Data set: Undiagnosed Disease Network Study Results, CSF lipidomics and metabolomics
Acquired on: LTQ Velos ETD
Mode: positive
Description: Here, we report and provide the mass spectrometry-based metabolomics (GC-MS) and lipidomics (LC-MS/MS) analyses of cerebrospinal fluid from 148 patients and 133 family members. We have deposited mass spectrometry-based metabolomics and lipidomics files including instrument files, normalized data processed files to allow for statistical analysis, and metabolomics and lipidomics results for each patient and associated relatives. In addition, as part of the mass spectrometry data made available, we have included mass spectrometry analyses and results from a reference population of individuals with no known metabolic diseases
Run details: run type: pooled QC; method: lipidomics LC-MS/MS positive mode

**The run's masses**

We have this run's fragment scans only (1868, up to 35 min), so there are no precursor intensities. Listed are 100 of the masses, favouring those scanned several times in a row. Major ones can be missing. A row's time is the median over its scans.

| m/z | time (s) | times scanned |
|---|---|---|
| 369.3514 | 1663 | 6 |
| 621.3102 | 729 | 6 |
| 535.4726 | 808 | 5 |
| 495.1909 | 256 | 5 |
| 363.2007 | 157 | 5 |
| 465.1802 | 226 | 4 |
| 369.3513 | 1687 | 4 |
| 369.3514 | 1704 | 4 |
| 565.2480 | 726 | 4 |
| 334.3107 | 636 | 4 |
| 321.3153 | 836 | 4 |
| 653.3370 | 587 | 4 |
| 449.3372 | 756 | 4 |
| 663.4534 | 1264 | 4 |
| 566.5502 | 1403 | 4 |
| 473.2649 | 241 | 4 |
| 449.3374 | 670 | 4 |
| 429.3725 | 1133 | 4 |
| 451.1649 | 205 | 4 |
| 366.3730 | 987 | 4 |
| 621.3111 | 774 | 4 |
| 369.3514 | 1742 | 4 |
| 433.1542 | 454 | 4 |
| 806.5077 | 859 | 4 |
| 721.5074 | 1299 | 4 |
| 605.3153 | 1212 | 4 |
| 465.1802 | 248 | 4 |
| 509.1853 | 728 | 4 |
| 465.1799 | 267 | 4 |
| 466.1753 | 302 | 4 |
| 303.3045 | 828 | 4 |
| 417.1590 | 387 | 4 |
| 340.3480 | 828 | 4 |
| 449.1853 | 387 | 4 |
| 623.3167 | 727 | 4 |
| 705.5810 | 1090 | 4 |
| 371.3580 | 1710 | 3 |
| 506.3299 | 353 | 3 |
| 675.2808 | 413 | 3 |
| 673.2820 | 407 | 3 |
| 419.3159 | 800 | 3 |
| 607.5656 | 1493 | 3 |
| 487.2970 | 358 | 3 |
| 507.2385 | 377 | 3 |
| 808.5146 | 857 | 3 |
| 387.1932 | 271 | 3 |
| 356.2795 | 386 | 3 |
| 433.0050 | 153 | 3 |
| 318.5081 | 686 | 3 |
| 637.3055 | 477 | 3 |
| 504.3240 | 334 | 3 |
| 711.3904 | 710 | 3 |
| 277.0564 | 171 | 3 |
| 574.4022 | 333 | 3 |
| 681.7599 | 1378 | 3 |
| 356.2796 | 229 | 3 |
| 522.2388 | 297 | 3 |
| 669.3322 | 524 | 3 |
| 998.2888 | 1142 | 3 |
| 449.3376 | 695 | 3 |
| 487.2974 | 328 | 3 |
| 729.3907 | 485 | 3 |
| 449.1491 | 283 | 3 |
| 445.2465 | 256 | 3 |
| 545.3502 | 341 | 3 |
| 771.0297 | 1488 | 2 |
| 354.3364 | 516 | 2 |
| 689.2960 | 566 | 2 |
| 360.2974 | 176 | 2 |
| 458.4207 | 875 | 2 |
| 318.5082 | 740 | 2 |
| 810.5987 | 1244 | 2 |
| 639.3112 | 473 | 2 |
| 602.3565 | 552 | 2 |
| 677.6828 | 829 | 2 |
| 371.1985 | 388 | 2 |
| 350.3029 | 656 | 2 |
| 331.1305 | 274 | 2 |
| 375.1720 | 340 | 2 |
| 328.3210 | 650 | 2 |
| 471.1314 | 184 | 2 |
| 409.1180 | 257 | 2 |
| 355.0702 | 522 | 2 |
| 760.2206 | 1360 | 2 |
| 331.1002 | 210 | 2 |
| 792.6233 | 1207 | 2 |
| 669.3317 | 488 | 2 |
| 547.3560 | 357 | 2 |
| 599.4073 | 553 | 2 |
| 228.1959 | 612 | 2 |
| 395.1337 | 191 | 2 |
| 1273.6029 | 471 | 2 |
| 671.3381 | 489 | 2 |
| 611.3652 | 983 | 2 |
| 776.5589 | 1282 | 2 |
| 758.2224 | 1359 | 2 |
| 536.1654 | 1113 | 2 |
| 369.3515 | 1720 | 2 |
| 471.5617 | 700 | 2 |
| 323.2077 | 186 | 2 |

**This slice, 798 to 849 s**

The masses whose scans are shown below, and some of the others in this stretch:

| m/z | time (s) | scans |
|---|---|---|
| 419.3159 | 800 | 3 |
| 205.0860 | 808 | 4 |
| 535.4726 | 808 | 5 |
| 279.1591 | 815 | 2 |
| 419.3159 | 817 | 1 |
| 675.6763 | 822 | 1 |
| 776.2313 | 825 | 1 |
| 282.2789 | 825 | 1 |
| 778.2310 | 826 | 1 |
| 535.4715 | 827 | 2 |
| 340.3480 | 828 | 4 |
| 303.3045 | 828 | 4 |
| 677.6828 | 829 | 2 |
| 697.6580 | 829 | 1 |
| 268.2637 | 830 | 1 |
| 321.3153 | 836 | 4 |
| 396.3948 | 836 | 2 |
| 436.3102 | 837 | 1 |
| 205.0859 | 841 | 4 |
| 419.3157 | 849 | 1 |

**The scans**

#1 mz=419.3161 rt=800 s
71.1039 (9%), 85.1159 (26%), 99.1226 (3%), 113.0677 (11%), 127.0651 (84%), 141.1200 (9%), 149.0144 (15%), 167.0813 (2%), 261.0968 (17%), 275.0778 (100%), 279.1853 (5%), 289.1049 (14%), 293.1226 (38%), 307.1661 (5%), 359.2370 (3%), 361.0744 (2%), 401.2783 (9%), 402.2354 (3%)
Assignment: Composition C26H43O4+; not identified further. This scan alone may not settle the call. Much of the strong signal is not assigned to this ion.

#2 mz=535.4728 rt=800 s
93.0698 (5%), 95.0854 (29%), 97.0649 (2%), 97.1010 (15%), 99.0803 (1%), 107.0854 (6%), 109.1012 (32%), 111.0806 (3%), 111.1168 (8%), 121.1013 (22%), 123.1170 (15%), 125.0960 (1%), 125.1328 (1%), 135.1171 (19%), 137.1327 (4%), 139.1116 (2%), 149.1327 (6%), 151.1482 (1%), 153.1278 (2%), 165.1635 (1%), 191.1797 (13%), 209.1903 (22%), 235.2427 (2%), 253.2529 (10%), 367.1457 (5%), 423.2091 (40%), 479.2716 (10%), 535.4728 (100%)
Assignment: Composition C34H63O4+; not identified further. Confidence 0.95.
Annotated peaks: 535.4728 = C34H63O4+ precursor; 253.2529 = C17H33O+; 235.2427 = C17H31+; 209.1903 = C14H25O+; 191.1797 = C14H23+; 153.1278 = C10H17O+; 149.1327 = C11H17+; 139.1116 = C9H15O+; 137.1327 = C10H17+; 135.1171 = C10H15+; 123.1170 = C9H15+; 121.1013 = C9H13+; 111.1168 = C8H15+; 111.0806 = C7H11O+; 109.1012 = C8H13+; 107.0854 = C8H11+; 97.1010 = C7H13+; 95.0854 = C7H11+; 93.0698 = C7H9+

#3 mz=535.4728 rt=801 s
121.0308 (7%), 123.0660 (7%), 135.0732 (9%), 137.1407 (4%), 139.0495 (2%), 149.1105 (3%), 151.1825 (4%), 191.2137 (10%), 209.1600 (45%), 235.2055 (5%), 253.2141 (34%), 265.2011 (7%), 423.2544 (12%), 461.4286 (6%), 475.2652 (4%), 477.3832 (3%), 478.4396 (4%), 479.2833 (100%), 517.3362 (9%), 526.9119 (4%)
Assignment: Composition C34H63O4+; not identified further. This scan alone may not settle the call.

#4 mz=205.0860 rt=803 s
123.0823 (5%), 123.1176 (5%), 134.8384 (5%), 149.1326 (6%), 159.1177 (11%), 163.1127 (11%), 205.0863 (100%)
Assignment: Tentative composition C12H13O3+. This scan alone may not settle the call.

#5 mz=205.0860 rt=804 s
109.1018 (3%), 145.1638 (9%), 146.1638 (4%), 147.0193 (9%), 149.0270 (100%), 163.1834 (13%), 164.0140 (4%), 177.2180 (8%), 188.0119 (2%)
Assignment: Tentative composition C12H13O3+. Much of the strong signal is not assigned to this ion.

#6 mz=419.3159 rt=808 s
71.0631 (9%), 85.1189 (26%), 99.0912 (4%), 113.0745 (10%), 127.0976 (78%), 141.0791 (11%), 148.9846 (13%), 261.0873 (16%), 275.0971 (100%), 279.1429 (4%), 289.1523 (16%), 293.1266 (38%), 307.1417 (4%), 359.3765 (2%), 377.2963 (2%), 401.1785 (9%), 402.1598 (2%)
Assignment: Composition C26H43O4+; not identified further. This scan alone may not settle the call. Much of the strong signal is not assigned to this ion.

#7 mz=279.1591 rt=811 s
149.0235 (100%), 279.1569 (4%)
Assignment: Ion C16H23O4+, likely [M+H]+ of C16H22O4; structure open. Confidence 0.78. Class: Benzene and substituted derivatives.
Chance of each structure for C16H22O4 [M+H]+: Dibutyl phthalate, CCCCOC(=O)c1ccccc1C(=O)OCCCC: 0.30; Diisobutyl phthalate, CC(C)COC(=O)c1ccccc1C(=O)OCC(C)C: 0.06; Octyl hydrogen phthalate, CCCCCCCCOC(=O)c1ccccc1C(=O)O: 0.06; something else: 0.58
Annotated peaks: 279.1569 = C16H23O4+ precursor; 149.0235 = C8H5O3+

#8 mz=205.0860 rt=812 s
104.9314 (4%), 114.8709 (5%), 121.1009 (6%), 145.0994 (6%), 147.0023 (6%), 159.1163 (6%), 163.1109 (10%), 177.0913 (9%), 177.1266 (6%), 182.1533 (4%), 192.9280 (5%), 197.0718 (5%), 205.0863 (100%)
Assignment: Tentative composition C12H13O3+. This scan alone may not settle the call.

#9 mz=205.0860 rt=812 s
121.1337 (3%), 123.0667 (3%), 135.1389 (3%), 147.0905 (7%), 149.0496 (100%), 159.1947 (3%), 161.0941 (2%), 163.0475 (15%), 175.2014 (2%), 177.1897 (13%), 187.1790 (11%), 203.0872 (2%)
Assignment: Tentative composition C12H13O3+. This scan alone may not settle the call. Much of the strong signal is not assigned to this ion.

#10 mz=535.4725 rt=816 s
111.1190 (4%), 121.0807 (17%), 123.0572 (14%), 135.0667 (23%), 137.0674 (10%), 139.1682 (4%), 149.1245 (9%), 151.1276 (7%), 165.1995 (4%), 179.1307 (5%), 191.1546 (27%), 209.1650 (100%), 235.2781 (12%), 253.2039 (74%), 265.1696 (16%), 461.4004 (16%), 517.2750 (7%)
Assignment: Composition C34H63O4+; not identified further. This scan alone may not settle the call.

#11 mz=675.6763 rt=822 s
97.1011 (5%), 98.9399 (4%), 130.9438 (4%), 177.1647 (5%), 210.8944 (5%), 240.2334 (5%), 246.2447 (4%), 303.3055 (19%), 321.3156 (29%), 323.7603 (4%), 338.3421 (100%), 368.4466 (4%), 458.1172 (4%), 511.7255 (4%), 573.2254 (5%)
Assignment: Composition C44H87N2O2+; not identified further. Confidence 0.98.
Annotated peaks: 338.3421 = C22H44NO+; 321.3156 = C22H41O+; 303.3055 = C22H39+; 177.1647 = C13H21+; 97.1011 = C7H13+

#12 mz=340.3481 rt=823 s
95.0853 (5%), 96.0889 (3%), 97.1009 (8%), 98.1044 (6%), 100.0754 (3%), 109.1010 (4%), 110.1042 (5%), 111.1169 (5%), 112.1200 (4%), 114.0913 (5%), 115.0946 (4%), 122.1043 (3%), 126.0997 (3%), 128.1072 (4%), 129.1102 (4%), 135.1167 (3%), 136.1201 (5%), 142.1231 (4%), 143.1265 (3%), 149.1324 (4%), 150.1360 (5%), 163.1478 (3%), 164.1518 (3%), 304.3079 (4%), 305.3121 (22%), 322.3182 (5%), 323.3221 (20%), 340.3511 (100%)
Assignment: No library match. No formula scored well. Neutral losses: NH3 to 323.3221, H2O + NH3 to 305.3121. Low-mass fragments fit 135.1167 C10H15+, 128.1072 C7H14NO+, 114.0913 C6H12NO+, 111.1169 C8H15+, 109.1010 C8H13+, 97.1009 C7H13+, 95.0853 C7H11+.

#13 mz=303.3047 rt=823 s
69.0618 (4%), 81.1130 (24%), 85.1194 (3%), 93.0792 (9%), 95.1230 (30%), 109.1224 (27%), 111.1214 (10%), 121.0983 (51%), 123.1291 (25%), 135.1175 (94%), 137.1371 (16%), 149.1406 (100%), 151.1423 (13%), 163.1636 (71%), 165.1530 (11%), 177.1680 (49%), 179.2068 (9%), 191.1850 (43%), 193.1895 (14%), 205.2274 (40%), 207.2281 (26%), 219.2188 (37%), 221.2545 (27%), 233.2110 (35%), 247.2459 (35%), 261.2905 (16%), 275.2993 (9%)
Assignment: Composition C22H39+; not identified further. This scan alone may not settle the call. Much of the strong signal is not assigned to this ion.

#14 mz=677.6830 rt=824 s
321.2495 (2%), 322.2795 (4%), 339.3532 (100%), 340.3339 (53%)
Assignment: Composition C44H87N2O2+; not identified further. What was isolated is the M+2 isotope of that ion.

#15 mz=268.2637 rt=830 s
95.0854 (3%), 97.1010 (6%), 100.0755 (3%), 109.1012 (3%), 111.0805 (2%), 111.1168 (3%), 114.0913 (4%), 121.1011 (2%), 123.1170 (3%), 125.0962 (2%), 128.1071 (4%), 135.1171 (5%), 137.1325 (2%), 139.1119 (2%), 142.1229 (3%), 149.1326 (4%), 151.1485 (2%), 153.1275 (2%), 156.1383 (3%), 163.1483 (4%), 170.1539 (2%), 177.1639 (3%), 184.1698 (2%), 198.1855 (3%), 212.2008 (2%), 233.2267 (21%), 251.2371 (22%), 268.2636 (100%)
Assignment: Composition C17H34NO+; not identified further. Confidence 0.97. Class: Fatty Acyls.
Annotated peaks: 268.2636 = C17H34NO+ precursor; 251.2371 = C17H31O+ loss of NH3; 233.2267 = C17H29+ loss of H2O + NH3; 212.2008 = C13H26NO+ loss of C4H8; 198.1855 = C12H24NO+ loss of C5H10; 184.1698 = C11H22NO+ loss of C6H12; 170.1539 = C10H20NO+ loss of C7H14; 156.1383 = C9H18NO+; 153.1275 = C10H17O+; 151.1485 = C11H19+; 142.1229 = C8H16NO+; 139.1119 = C9H15O+; 137.1325 = C10H17+; 135.1171 = C10H15+; 128.1071 = C7H14NO+; 125.0962 = C8H13O+; 123.1170 = C9H15+; 121.1011 = C9H13+; 114.0913 = C6H12NO+; 111.1168 = C8H15+; 111.0805 = C7H11O+; 109.1012 = C8H13+; 100.0755 = C5H10NO+; 97.1010 = C7H13+; 95.0854 = C7H11+

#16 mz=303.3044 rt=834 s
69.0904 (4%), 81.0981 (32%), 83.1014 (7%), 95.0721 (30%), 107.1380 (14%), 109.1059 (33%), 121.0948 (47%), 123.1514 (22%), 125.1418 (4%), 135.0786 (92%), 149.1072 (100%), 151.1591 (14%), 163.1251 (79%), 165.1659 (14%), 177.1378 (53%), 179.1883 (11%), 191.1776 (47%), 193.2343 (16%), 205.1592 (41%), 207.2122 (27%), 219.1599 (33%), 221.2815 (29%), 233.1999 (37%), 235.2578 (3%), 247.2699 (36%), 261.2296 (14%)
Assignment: Composition C22H39+; not identified further. This scan alone may not settle the call. Much of the strong signal is not assigned to this ion.

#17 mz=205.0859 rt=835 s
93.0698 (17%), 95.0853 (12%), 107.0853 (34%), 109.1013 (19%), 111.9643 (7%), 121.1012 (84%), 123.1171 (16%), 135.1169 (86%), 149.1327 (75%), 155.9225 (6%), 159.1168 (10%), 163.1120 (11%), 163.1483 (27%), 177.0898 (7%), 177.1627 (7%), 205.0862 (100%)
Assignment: Composition C12H13O3+; not identified further. This scan alone may not settle the call.

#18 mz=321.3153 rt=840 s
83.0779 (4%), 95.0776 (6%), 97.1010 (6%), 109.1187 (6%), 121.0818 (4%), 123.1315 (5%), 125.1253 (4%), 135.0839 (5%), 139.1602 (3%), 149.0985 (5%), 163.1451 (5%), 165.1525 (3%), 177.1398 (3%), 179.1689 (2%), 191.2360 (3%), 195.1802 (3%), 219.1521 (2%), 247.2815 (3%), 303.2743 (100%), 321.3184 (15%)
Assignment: Composition C22H41O+; not identified further. This scan alone may not settle the call. Much of the strong signal is not assigned to this ion.

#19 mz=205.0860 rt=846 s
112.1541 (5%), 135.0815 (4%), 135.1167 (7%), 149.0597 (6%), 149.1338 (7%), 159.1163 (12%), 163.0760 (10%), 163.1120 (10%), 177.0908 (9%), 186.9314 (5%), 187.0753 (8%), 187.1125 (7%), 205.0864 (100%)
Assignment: Composition C12H13O3+; not identified further. This scan alone may not settle the call.

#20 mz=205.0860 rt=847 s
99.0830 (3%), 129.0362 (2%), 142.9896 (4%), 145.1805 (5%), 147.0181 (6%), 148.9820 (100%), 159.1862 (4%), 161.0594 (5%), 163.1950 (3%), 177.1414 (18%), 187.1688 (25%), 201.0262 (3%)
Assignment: Composition C12H13O3+; not identified further. This scan alone may not settle the call. Much of the strong signal is not assigned to this ion.

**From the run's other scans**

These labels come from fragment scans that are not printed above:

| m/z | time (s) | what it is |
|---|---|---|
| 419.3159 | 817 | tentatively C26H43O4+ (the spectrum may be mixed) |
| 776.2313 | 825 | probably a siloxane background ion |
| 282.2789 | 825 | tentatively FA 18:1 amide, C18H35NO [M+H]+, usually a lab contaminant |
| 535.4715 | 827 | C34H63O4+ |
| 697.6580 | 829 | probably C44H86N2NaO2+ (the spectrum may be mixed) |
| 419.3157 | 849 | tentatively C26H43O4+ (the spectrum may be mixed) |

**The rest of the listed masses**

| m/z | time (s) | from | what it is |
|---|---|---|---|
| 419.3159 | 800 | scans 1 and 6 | probably C26H43O4+ (the spectrum may be mixed) |
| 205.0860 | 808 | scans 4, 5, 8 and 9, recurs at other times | tentatively C12H13O3+ (perhaps background, or a peak's tail) |
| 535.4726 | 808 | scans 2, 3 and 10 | C34H63O4+ |
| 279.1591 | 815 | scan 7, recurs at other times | probably C16H22O4 [M+H]+ (perhaps background, or a peak's tail) |
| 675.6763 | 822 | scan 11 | C44H87N2O2+ |
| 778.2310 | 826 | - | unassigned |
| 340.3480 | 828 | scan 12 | unassigned |
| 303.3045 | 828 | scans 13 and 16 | probably C22H39+ (the spectrum may be mixed) |
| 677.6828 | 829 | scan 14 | perhaps an isotope peak of C44H87N2O2+ |
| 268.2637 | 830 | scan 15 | C17H34NO+ |
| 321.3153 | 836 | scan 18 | probably C22H41O+ (the spectrum may be mixed) |
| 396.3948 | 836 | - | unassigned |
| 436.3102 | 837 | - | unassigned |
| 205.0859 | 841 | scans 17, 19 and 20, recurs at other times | probably C12H13O3+ (perhaps background, or a peak's tail) |